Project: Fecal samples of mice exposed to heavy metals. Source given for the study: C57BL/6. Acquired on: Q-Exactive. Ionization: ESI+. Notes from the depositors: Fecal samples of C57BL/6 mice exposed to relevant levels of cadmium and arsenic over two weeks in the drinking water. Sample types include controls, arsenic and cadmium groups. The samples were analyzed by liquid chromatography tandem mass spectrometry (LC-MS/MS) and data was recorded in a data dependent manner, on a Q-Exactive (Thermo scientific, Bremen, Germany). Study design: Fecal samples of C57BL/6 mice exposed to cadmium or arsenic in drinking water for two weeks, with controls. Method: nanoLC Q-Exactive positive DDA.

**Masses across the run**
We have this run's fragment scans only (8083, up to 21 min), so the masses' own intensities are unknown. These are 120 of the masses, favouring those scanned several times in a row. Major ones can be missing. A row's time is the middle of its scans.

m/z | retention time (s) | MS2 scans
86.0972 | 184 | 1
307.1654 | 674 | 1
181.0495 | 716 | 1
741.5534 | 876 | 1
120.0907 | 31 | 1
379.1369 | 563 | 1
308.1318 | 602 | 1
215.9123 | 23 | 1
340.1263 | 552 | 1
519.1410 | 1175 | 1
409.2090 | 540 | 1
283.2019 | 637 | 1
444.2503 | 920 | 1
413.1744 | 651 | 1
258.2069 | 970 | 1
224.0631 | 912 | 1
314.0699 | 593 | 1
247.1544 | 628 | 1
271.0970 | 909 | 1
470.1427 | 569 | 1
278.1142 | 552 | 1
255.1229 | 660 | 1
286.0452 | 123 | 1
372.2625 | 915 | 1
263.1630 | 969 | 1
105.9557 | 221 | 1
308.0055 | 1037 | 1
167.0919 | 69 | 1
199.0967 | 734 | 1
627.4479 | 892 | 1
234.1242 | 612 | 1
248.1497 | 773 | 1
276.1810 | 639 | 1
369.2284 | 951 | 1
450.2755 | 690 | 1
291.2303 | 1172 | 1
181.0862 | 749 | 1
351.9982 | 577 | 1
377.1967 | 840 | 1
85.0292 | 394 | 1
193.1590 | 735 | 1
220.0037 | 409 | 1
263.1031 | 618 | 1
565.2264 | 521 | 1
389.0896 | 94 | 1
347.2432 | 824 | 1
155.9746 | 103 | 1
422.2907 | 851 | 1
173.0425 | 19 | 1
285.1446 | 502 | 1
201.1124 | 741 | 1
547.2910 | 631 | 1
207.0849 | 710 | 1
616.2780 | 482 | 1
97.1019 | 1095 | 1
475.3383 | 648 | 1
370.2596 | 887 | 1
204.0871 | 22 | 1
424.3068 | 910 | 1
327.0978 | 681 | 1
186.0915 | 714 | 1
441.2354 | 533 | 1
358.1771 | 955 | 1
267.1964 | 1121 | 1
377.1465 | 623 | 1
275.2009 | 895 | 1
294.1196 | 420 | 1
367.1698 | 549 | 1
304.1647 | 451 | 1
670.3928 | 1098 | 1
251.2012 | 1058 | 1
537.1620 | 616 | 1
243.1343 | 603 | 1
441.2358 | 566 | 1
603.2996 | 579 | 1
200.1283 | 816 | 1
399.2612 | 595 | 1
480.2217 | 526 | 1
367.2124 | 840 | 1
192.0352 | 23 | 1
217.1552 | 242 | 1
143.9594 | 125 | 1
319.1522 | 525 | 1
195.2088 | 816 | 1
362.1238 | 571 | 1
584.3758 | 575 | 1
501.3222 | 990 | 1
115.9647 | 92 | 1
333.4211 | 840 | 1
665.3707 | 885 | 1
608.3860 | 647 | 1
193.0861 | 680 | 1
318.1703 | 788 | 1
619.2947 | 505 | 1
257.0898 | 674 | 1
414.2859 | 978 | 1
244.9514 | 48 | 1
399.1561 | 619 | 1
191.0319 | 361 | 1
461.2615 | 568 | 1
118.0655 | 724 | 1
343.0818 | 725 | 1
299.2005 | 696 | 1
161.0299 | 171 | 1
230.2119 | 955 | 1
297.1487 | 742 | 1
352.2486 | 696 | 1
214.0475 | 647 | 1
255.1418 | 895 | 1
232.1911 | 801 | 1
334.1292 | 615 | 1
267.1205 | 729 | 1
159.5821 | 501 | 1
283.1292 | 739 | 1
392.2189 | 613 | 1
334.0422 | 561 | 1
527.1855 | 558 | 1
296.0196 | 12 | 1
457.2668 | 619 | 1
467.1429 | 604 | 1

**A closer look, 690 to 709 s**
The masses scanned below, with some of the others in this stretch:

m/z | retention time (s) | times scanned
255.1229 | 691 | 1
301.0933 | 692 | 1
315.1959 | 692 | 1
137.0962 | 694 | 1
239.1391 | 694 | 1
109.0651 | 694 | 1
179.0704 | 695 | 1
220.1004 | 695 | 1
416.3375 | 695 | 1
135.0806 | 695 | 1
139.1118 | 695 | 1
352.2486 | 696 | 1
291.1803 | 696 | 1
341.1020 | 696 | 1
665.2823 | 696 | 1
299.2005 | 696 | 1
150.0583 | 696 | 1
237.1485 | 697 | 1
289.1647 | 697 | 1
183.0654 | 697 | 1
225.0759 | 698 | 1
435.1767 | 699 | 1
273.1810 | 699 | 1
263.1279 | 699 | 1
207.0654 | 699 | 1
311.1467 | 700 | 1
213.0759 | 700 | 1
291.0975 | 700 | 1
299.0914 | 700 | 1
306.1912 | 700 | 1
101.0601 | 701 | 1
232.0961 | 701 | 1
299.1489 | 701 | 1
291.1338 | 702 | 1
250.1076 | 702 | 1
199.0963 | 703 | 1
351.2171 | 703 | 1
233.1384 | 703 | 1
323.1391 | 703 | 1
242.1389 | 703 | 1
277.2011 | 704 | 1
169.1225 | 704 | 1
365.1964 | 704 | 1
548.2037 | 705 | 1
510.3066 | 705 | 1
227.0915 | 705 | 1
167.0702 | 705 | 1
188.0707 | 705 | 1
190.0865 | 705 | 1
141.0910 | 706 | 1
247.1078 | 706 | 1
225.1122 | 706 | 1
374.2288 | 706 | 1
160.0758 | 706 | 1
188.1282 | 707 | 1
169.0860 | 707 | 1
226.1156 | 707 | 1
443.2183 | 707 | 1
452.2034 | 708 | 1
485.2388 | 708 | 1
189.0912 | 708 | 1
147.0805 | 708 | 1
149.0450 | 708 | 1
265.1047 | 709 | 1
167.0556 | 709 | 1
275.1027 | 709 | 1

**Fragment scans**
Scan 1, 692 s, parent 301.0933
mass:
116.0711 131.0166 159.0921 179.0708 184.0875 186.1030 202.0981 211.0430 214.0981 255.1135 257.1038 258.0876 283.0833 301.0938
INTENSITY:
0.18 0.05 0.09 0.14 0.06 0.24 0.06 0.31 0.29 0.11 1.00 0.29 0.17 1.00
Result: Likely formula C14H12N4O4 ([M+H]+, ion C14H13N4O4+). Estimated probability 0.94.
Chance of each structure for C14H12N4O4 [M+H]+:
  33% 2-(7,8-dimethyl-2,4-dioxobenzo[g]pteridin-10-yl)acetic acid, Cc1cc2nc3c(=O)[nH]c(=O)nc-3n(CC(=O)O)c2cc1C
  67% none of these
Peaks:
  159.0921 C10H11N2+
  179.0708 C10H11O3+
  184.0875 C11H10N3+
  186.1030 C11H12N3+
  202.0981 C11H12N3O+ (C3HNO3 lost)
  214.0981 C12H12N3O+ (C2HNO3 lost)
  257.1038 C13H13N4O2+ (CO2 lost)
  258.0876 C13H12N3O3+ (HNCO lost)
  283.0833 C14H11N4O3+ (H2O lost)
  301.0938 C14H13N4O4+ (precursor)

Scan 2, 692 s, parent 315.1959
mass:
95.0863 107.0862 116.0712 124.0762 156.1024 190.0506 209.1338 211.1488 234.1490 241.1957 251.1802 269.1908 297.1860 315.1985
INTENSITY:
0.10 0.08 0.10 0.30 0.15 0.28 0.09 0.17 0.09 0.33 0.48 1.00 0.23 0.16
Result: The ion is C20H27O3+. Estimated probability 1.00. Likely class: Prenol lipids.
Peaks:
  95.0863 C7H11+
  107.0862 C8H11+
  209.1338 C16H17+
  211.1488 C16H19+
  241.1957 C18H25+ (C2H2O3 lost)
  251.1802 C19H23+ (CH2O2 + H2O lost)
  269.1908 C19H25O+ (CH2O2 lost)
  297.1860 C20H25O2+ (H2O lost)
  315.1985 C20H27O3+ (precursor)

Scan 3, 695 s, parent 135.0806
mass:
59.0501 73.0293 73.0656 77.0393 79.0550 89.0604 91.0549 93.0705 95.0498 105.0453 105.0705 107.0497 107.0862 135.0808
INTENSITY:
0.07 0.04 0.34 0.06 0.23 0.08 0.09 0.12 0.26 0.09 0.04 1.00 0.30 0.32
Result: The ion is C9H11O+. Estimated probability 1.00.
Peaks:
  59.0501 C3H7O+ (C6H4 lost)
  77.0393 C6H5+ (C3H6O lost)
  79.0550 C6H7+ (C3H4O lost)
  91.0549 C7H7+ (C2H4O lost)
  93.0705 C7H9+ (C2H2O lost)
  95.0498 C6H7O+ (C3H4 lost)
  105.0705 C8H9+ (CH2O lost)
  107.0497 C7H7O+ (C2H4 lost)
  107.0862 C8H11+ (CO lost)
  135.0808 C9H11O+ (precursor)

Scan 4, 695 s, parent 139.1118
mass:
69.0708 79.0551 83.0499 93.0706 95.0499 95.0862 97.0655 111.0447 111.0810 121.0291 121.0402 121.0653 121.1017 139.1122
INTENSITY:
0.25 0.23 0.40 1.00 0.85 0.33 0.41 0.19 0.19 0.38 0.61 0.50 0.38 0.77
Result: The ion is C9H15O+. Estimated probability 1.00.
Peaks:
  69.0708 C5H9+ (C4H6O lost)
  79.0551 C6H7+ (C3H8O lost)
  83.0499 C5H7O+ (C4H8 lost)
  93.0706 C7H9+ (C2H6O lost)
  95.0499 C6H7O+ (C3H8 lost)
  95.0862 C7H11+ (C2H4O lost)
  97.0655 C6H9O+ (C3H6 lost)
  111.0810 C7H11O+ (C2H4 lost)
  121.1017 C9H13+ (H2O lost)
  139.1122 C9H15O+ (precursor)

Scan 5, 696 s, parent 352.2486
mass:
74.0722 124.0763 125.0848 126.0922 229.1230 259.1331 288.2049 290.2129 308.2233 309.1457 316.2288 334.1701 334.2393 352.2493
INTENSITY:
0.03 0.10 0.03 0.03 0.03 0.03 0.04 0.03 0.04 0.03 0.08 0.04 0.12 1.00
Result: The ion is C20H34NO4+. Estimated probability 0.99.
Peaks:
  124.0763 C7H10NO+
  126.0922 C7H12NO+
  290.2129 C18H28NO2+ (C2H6O2 lost)
  308.2233 C18H30NO3+ (C2H4O lost)
  316.2288 C20H30NO2+ (2 H2O lost)
  334.2393 C20H32NO3+ (H2O lost)
  352.2493 C20H34NO4+ (precursor)

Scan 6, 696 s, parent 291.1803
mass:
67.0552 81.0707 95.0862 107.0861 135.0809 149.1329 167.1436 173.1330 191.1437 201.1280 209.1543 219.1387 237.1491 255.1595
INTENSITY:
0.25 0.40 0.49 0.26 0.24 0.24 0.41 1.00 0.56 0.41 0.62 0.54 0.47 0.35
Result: Likely formula C14H26O6 ([M+H]+, ion C14H27O6+). Estimated probability 1.00.
Chance of each structure for C14H26O6 [M+H]+:
  7% O=C(O)CC(O)CCCCCCCCC(O)CC(=O)O (in silico)
  93% none of these
Peaks:
  67.0552 C5H7+
  81.0707 C6H9+
  95.0862 C7H11+
  107.0861 C8H11+
  135.0809 C9H11O+
  149.1329 C11H17+
  167.1436 C11H19O+
  173.1330 C13H17+
  191.1437 C13H19O+
  201.1280 C14H17O+
  209.1543 C13H21O2+
  219.1387 C14H19O2+
  237.1491 C14H21O3+ (3 H2O lost)
  255.1595 C14H23O4+ (2 H2O lost)

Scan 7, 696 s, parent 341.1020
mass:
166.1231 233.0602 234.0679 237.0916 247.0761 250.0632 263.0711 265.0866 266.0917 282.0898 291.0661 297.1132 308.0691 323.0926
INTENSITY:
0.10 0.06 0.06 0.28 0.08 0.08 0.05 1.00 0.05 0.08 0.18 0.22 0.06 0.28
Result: Likely formula C19H16O6 ([M+H]+, ion C19H17O6+). Estimated probability 0.94.
Peaks:
  233.0602 C16H9O2+
  237.0916 C16H13O2+
  247.0761 C17H11O2+ (C2H6O4 lost)
  263.0711 C17H11O3+ (C2H6O3 lost)
  265.0866 C17H13O3+ (C2H4O3 lost)
  291.0661 C18H11O4+
  297.1132 C18H17O4+ (CO2 lost)
  323.0926 C19H15O5+ (H2O lost)

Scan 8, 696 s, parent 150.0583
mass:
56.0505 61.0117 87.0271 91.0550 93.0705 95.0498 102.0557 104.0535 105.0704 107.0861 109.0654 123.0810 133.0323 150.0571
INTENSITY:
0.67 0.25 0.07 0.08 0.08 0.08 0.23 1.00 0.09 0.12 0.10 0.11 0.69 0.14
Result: The ion is C5H12NO2S+. Estimated probability 1.00. Likely class: Carboxylic acids and derivatives. Possibly formed in the source.
Peaks:
  56.0505 C3H6N+ (C2H6O2S lost)
  61.0117 C2H5S+ (C3H7NO2 lost)
  87.0271 C4H7S+ (CH5NO2 lost)
  102.0557 C4H8NO2+ (CH4S lost)
  104.0535 C4H10NS+ (CH2O2 lost)
  133.0323 C5H9O2S+ (NH3 lost)

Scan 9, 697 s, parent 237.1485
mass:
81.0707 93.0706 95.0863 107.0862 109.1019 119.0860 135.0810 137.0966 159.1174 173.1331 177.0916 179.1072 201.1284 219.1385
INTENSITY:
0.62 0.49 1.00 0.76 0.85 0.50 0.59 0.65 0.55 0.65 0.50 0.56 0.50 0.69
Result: Formula only (level 4): ion C14H21O3+; adduct uncertain.
Peaks:
  81.0707 C6H9+
  93.0706 C7H9+
  95.0863 C7H11+
  107.0862 C8H11+
  109.1019 C8H13+
  119.0860 C9H11+
  135.0810 C9H11O+
  137.0966 C9H13O+
  159.1174 C12H15+ (C2H6O3 lost)
  173.1331 C13H17+ (CH2O2 + H2O lost)
  177.0916 C11H13O2+ (C3H8O lost)
  179.1072 C11H15O2+ (C3H6O lost)
  201.1284 C14H17O+ (2 H2O lost)
  219.1385 C14H19O2+ (H2O lost)

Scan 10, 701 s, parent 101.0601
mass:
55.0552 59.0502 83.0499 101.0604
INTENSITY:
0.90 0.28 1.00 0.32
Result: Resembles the [M+H]+ spectrum of a known compound (Cc1cc(O)c(C)o1, m/z 113.0597); the precursor differs by -C. (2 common, 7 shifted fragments) Likely C5H8O2, observed as [M+H]+. The link is tentative.
Peaks:
  55.0552 C4H7+ (CH2O2 lost)
  59.0502 C3H7O+ (C2H2O lost)
  83.0499 C5H7O+ (H2O lost)
  101.0604 C5H9O2+ (precursor)

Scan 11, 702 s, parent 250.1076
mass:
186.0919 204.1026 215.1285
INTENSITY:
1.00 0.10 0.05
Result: Ion formula probably C13H16NO4+. Estimated probability 0.71.
Peaks:
  186.0919 C12H12NO+ (CH2O2 + H2O lost)
  204.1026 C12H14NO2+ (CH2O2 lost)

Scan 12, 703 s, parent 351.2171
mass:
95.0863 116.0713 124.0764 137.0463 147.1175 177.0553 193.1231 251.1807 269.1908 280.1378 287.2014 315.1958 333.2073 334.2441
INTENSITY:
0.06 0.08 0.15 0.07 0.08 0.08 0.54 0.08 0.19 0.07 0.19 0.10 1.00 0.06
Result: The ion is C20H31O5+. Estimated probability 1.00.
Peaks:
  95.0863 C7H11+
  147.1175 C11H15+
  177.0553 C10H9O3+
  193.1231 C12H17O2+
  251.1807 C19H23+
  269.1908 C19H25O+
  287.2014 C19H27O2+ (CH2O2 + H2O lost)
  315.1958 C20H27O3+ (2 H2O lost)
  333.2073 C20H29O4+ (H2O lost)

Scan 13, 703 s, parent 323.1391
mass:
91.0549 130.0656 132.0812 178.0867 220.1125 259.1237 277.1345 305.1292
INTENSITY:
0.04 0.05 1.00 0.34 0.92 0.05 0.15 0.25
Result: Likely formula C19H18N2O3 ([M+H]+, ion C19H19N2O3+). Estimated probability 0.91.
Chance of each structure for C19H18N2O3 [M+H]+:
  19% O=C(CNC(Cc1ccccc1)C(=O)O)c1c[nH]c2ccccc12 (in silico)
  81% none of these
Peaks:
  91.0549 C7H7+
  130.0656 C9H8N+
  132.0812 C9H10N+
  178.0867 C10H12NO2+
  220.1125 C16H14N+
  259.1237 C18H15N2+ (CH2O2 + H2O lost)
  277.1345 C18H17N2O+ (CH2O2 lost)
  305.1292 C19H17N2O2+ (H2O lost)

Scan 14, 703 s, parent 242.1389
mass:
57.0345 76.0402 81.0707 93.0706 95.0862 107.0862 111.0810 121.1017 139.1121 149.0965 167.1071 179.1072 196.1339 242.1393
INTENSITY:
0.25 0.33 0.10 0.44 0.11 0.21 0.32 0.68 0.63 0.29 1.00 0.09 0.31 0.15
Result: The ion is C12H20NO4+. Estimated probability 1.00. Likely class: Carboxylic acids and derivatives.
Peaks:
  57.0345 C3H5O+
  76.0402 C2H6NO2+
  81.0707 C6H9+
  93.0706 C7H9+
  95.0862 C7H11+
  107.0862 C8H11+
  111.0810 C7H11O+
  121.1017 C9H13+
  139.1121 C9H15O+
  149.0965 C10H13O+ (C2H7NO3 lost)
  167.1071 C10H15O2+ (C2H5NO2 lost)
  179.1072 C11H15O2+ (CH5NO2 lost)
  196.1339 C11H18NO2+ (CH2O2 lost)
  242.1393 C12H20NO4+ (precursor)

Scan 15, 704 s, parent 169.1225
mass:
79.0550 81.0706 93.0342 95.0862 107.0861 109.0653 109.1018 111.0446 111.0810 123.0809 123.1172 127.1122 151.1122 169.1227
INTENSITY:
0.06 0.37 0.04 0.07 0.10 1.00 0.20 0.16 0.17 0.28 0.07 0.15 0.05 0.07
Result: The ion is C10H17O2+. Possibly formed in the source. Estimated probability 1.00.
Peaks:
  79.0550 C6H7+ (C4H10O2 lost)
  81.0706 C6H9+ (C4H8O2 lost)
  95.0862 C7H11+ (C3H6O2 lost)
  107.0861 C8H11+ (C2H6O2 lost)
  109.0653 C7H9O+ (C3H8O lost)
  109.1018 C8H13+ (C2H4O2 lost)
  111.0446 C6H7O2+ (C4H10 lost)
  111.0810 C7H11O+ (C3H6O lost)
  123.0809 C8H11O+ (C2H6O lost)
  123.1172 C9H15+ (CH2O2 lost)
  127.1122 C8H15O+ (C2H2O lost)
  151.1122 C10H15O+ (H2O lost)
  169.1227 C10H17O2+ (precursor)

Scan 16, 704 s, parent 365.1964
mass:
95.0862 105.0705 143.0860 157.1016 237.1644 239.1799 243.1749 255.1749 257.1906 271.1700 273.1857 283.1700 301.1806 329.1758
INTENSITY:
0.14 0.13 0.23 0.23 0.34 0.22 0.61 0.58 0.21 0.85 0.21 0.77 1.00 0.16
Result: Likely formula C20H28O6 ([M+H]+, ion C20H29O6+). Estimated probability 0.95.
Chance of each structure for C20H28O6 [M+H]+:
  14% gibberellin A44 diacid, C=C1CC23CC1(O)CCC2C1(CO)CCCC(C)(C(=O)O)C1C3C(=O)O
  86% none of these
Peaks:
  95.0862 C7H11+
  105.0705 C8H9+
  143.0860 C11H11+
  157.1016 C12H13+
  237.1644 C18H21+
  239.1799 C18H23+
  243.1749 C17H23O+
  255.1749 C18H23O+
  257.1906 C18H25O+
  271.1700 C18H23O2+ (C2H6O4 lost)
  273.1857 C18H25O2+ (C2H4O4 lost)
  283.1700 C19H23O2+
  301.1806 C19H25O3+ (CH2O2 + H2O lost)
  329.1758 C20H25O4+ (2 H2O lost)

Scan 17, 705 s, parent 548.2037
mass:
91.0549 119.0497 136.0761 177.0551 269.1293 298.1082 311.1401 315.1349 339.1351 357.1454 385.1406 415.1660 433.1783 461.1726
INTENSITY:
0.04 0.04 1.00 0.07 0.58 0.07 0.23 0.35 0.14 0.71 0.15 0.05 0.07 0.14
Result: Likely formula C29H29N3O8 ([M+H]+, ion C29H30N3O8+). Estimated probability 0.96. Likely class: Carboxylic acids and derivatives.
Chance of each structure for C29H29N3O8 [M+H]+:
  18% CC(=O)NC1Cc2ccc(cc2)Oc2cc(ccc2O)CC(C(=O)O)N=C(O)C(Cc2ccc(O)cc2)N=C1O
  15% CC(=O)NC1Cc2cccc(c2)Oc2cc(ccc2O)CC(C(=O)O)NC(=O)C(Cc2ccc(O)cc2)NC1=O
  67% none of these
Peaks:
  91.0549 C7H7+
  119.0497 C8H7O+
  136.0761 C8H10NO+
  177.0551 C10H9O3+
  269.1293 C16H17N2O2+
  298.1082 C17H16NO4+
  311.1401 C18H19N2O3+
  315.1349 C17H19N2O4+
  339.1351 C19H19N2O4+
  357.1454 C19H21N2O5+
  385.1406 C20H21N2O6+
  415.1660 C25H23N2O4+
  433.1783 C25H25N2O5+
  461.1726 C26H25N2O6+ (C3H5NO2 lost)

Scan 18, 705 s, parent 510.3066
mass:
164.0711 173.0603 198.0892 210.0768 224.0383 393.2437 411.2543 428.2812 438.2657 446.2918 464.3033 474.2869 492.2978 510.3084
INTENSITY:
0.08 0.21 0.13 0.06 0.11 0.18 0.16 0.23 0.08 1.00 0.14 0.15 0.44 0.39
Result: The ion is best explained as C27H44NO8+.
Peaks:
  164.0711 C9H10NO2+
  173.0603 C11H9O2+
  198.0892 C10H14O4+•
  210.0768 C10H12NO4+
  393.2437 C26H33O3+
  411.2543 C26H35O4+
  428.2812 C26H38NO4+
  438.2657 C27H36NO4+
  446.2918 C26H40NO5+ (CH2O2 + H2O lost)
  464.3033 C26H42NO6+ (CH2O2 lost)
  474.2869 C27H40NO6+ (2 H2O lost)
  492.2978 C27H42NO7+ (H2O lost)
  510.3084 C27H44NO8+ (precursor)

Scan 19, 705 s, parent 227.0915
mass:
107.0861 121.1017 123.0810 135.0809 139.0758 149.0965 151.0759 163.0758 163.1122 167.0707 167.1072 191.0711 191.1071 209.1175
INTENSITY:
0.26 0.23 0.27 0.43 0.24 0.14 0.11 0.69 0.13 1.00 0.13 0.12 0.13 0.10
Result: Likely formula C11H14O5 ([M+H]+, ion C11H15O5+). Estimated probability 0.93.
Chance of each structure for C11H14O5 [M+H]+:
  28% O=C1CC2CCCC3CC4OOC23C(O1)O4
  4% 3-(3-methylfuran-2,5-diyl)-dipropionic acid, Cc1cc(CCC(=O)O)oc1CCC(=O)O
  68% none of these
Peaks:
  107.0861 C8H11+
  121.1017 C9H13+
  123.0810 C8H11O+
  135.0809 C9H11O+ (C2H4O4 lost)
  139.0758 C8H11O2+ (C3H4O3 lost)
  149.0965 C10H13O+ (CH2O4 lost)
  151.0759 C9H11O2+ (C2H4O3 lost)
  163.0758 C10H11O2+ (CH2O2 + H2O lost)
  167.0707 C9H11O3+ (C2H4O2 lost)
  191.0711 C11H11O3+ (2 H2O lost)

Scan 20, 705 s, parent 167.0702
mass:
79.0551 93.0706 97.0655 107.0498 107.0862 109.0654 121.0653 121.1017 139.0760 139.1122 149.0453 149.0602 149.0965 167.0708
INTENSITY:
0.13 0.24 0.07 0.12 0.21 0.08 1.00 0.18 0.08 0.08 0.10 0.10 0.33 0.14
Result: The ion is C9H11O3+. Possibly formed in the source. Estimated probability 1.00.
Peaks:
  79.0551 C6H7+ (C3H4O3 lost)
  93.0706 C7H9+ (C2H2O3 lost)
  97.0655 C6H9O+ (C3H2O2 lost)
  107.0498 C7H7O+ (C2H4O2 lost)
  109.0654 C7H9O+ (C2H2O2 lost)
  121.0653 C8H9O+ (CH2O2 lost)
  139.0760 C8H11O2+ (CO lost)
  149.0602 C9H9O2+ (H2O lost)
  167.0708 C9H11O3+ (precursor)

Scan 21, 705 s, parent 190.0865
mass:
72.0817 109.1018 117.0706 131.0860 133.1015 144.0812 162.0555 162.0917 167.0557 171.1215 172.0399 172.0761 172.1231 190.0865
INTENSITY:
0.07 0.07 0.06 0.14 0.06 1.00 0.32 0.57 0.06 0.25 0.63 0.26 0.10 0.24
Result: The ion is C11H12NO2+. Possibly formed in the source. Estimated probability 0.99.
Peaks:
  117.0706 C9H9+ (C2H3NO2 lost)
  131.0860 C10H11+ (CHNO2 lost)
  144.0812 C10H10N+ (CH2O2 lost)
  162.0555 C9H8NO2+ (C2H4 lost)
  162.0917 C10H12NO+ (CO lost)
  172.0761 C11H10NO+ (H2O lost)
  190.0865 C11H12NO2+ (precursor)

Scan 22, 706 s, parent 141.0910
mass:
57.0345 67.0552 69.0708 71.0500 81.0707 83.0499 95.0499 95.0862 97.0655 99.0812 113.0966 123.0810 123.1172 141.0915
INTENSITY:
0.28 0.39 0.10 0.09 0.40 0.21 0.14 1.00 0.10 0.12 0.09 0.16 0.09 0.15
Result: Likely formula C8H12O2 ([M+H]+, ion C8H13O2+). Estimated probability 0.72.
Chance of each structure for C8H14O3 [M+H-H2O]+:
  10% 2-Oxooctanoic acid, CCCCCCC(=O)C(=O)O
  4% 4-keto-n-caprylic acid, CCCCC(=O)CCC(=O)O
  86% none of these
Peaks:
  57.0345 C3H5O+ (C5H8O lost)
  67.0552 C5H7+ (C3H6O2 lost)
  69.0708 C5H9+ (C3H4O2 lost)
  71.0500 C4H7O+ (C4H6O lost)
  81.0707 C6H9+ (C2H4O2 lost)
  83.0499 C5H7O+ (C3H6O lost)
  95.0499 C6H7O+ (C2H6O lost)
  95.0862 C7H11+ (CH2O2 lost)
  97.0655 C6H9O+ (C2H4O lost)
  99.0812 C6H11O+ (C2H2O lost)
  113.0966 C7H13O+ (CO lost)
  123.0810 C8H11O+ (H2O lost)
  141.0915 C8H13O2+ (precursor)

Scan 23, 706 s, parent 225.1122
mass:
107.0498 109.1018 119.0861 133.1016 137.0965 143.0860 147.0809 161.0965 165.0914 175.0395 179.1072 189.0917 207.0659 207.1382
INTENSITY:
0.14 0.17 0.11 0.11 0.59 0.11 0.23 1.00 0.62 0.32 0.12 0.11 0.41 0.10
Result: The ion is C12H17O4+. Estimated probability 1.00.
Peaks:
  107.0498 C7H7O+
  109.1018 C8H13+
  119.0861 C9H11+
  133.1016 C10H13+ (C2H4O4 lost)
  137.0965 C9H13O+ (C3H4O3 lost)
  143.0860 C11H11+
  147.0809 C10H11O+ (C2H6O3 lost)
  161.0965 C11H13O+ (CH2O2 + H2O lost)
  165.0914 C10H13O2+ (C2H4O2 lost)
  179.1072 C11H15O2+ (CH2O2 lost)
  189.0917 C12H13O2+ (2 H2O lost)

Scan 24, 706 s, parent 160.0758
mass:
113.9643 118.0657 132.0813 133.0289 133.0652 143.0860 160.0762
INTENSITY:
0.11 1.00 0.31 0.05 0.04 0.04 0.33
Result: The ion is C10H10NO+. Estimated probability 1.00. Likely class: Indoles and derivatives.
Peaks:
  118.0657 C8H8N+ (C2H2O lost)
  132.0813 C9H10N+ (CO lost)
  133.0652 C9H9O+ (HCN lost)
  160.0762 C10H10NO+ (precursor)

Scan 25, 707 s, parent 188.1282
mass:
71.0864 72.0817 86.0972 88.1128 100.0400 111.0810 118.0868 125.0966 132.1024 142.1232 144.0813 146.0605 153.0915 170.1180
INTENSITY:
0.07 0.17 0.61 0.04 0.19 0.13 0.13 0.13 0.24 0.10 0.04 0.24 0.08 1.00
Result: Likely formula C9H17NO3 ([M+H]+, ion C9H18NO3+). Estimated probability 0.92.
Chance of each structure for C9H17NO3 [M+H]+:
  41% 4-oxo-4-(pentylamino)butanoic acid, CCCCCNC(=O)CCC(=O)O
  59% none of these
Peaks:
  71.0864 C5H11+
  72.0817 C4H10N+
  86.0972 C5H12N+
  88.1128 C5H14N+
  100.0400 C4H6NO2+ (C5H12O lost)
  111.0810 C7H11O+ (C2H7NO2 lost)
  118.0868 C5H12NO2+ (C4H6O lost)
  125.0966 C8H13O+ (CH5NO2 lost)
  132.1024 C6H14NO2+ (C3H4O lost)
  142.1232 C8H16NO+ (CH2O2 lost)
  153.0915 C9H13O2+ (H2O + NH3 lost)
  170.1180 C9H16NO2+ (H2O lost)

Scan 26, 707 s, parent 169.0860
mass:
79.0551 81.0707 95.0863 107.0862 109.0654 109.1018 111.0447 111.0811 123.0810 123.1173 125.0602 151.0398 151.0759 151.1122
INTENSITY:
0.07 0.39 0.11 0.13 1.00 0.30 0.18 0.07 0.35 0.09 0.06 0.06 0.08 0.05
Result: Likely formula C9H12O3 ([M+H]+, ion C9H13O3+). Estimated probability 0.90.
Chance of each structure for C9H12O3 [M+H]+:
  26% 3-methyl-2-(3-oxobutyl)-2H-furan-5-one, CC(=O)CCC1OC(=O)C=C1C
  10% 3,5-dimethyl-5-(2-oxopropyl)furan-2-one, CC(=O)CC1(C)C=C(C)C(=O)O1
  5% CC(=O)CCC1=C(C)COC1=O (in silico)
  59% none of these
Peaks:
  79.0551 C6H7+ (C3H6O3 lost)
  81.0707 C6H9+ (C3H4O3 lost)
  95.0863 C7H11+ (C2H2O3 lost)
  107.0862 C8H11+ (CH2O3 lost)
  109.0654 C7H9O+ (C2H4O2 lost)
  111.0447 C6H7O2+ (C3H6O lost)
  111.0811 C7H11O+ (C2H2O2 lost)
  123.0810 C8H11O+ (CH2O2 lost)
  125.0602 C7H9O2+ (C2H4O lost)
  151.0759 C9H11O2+ (H2O lost)

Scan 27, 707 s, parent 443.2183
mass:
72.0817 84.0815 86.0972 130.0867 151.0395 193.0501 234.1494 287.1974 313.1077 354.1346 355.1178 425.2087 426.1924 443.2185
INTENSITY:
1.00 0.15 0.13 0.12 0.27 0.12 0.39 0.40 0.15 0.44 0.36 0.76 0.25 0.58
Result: Ion formula probably C24H31N2O6+. Estimated probability 0.76.
Peaks:
  72.0817 C4H10N+
  84.0815 C5H10N+
  86.0972 C5H12N+
  130.0867 C6H12NO2+
  151.0395 C8H7O3+
  193.0501 C10H9O4+
  234.1494 C14H20NO2+
  313.1077 C18H17O5+
  354.1346 C20H20NO5+ (C4H11NO lost)
  355.1178 C20H19O6+ (C4H12N2 lost)
  425.2087 C24H29N2O5+ (H2O lost)
  426.1924 C24H28NO6+ (NH3 lost)
  443.2185 C24H31N2O6+ (precursor)

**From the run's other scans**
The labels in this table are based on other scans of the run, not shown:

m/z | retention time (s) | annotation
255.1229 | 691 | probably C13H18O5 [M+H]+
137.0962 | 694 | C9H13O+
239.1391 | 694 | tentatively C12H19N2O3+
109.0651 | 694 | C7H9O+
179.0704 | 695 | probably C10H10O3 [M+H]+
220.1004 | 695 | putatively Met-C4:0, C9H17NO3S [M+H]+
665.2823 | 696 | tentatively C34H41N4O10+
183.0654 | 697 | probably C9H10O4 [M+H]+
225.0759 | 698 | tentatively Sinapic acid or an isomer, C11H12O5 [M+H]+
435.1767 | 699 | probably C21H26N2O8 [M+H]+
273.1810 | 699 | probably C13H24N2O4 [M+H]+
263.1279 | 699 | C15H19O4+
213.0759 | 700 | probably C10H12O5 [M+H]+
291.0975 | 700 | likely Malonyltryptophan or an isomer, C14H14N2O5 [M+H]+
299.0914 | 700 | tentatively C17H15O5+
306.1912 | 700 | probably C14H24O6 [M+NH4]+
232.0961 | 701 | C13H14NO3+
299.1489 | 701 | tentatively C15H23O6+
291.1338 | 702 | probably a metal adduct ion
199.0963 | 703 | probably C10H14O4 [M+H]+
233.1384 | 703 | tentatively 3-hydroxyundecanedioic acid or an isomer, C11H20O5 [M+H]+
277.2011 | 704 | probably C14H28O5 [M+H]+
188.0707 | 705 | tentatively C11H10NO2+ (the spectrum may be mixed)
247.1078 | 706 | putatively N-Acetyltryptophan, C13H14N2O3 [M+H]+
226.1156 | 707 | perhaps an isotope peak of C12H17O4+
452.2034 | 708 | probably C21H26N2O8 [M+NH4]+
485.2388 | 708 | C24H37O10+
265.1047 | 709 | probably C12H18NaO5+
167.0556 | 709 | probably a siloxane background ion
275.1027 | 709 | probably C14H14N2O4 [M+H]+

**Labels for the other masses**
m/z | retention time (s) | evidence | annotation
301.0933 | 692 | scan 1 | probably C14H12N4O4 [M+H]+
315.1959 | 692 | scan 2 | C20H27O3+
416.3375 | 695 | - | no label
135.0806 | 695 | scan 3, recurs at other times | C9H11O+ (perhaps background, or a peak's tail)
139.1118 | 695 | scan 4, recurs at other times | C9H15O+ (perhaps background, or a peak's tail)
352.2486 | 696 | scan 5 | C20H34NO4+
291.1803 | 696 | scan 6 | probably C14H26O6 [M+H]+
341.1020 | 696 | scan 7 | probably C19H16O6 [M+H]+
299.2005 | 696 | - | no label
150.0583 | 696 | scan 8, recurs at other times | C5H12NO2S+ (perhaps background, or a peak's tail)
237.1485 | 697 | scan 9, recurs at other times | C14H21O3+ (perhaps background, or a peak's tail)
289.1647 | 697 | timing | probably [M+H]+ of the molecule that gives 306.1912 (C14H24O6)
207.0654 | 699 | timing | probably [M+H-H2O]+ of the molecule that gives 225.0759 (tentatively Sinapic acid or an isomer)
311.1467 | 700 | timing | probably [M+Na]+ of the molecule that gives 306.1912 (C14H24O6)
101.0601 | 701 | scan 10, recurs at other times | probably C5H8O2 [M+H]+ (perhaps background, or a peak's tail)
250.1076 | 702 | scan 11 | tentatively C13H16NO4+
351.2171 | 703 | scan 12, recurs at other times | C20H31O5+ (perhaps background, or a peak's tail)
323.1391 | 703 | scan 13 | probably C19H18N2O3 [M+H]+
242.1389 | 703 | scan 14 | C12H20NO4+
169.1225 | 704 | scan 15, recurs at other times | C10H17O2+ (perhaps background, or a peak's tail)
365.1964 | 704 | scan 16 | probably C20H28O6 [M+H]+
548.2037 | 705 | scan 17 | probably C29H29N3O8 [M+H]+
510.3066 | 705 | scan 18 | C27H44NO8+
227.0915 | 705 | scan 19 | probably C11H14O5 [M+H]+
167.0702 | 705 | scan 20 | C9H11O3+
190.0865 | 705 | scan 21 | C11H12NO2+
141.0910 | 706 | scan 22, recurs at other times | probably C8H12O2 [M+H]+ (perhaps background, or a peak's tail)
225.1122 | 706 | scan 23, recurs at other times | C12H17O4+ (perhaps background, or a peak's tail)
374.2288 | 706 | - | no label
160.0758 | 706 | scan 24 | C10H10NO+
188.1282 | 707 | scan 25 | probably C9H17NO3 [M+H]+
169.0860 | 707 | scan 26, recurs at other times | probably C9H12O3 [M+H]+ (perhaps background, or a peak's tail)
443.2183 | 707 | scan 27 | tentatively C24H31N2O6+
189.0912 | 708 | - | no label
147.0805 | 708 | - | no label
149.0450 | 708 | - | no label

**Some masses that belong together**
- At 698 s, 2 masses probably come from one molecule, tentatively Sinapic acid or an isomer (C11H12O5): 225.0759 [M+H]+ and 207.0654 [M+H-H2O]+.
- At 700 s, 3 masses probably come from one molecule, C14H24O6: 306.1912 [M+NH4]+, 289.1647 [M+H]+ and 311.1467 [M+Na]+.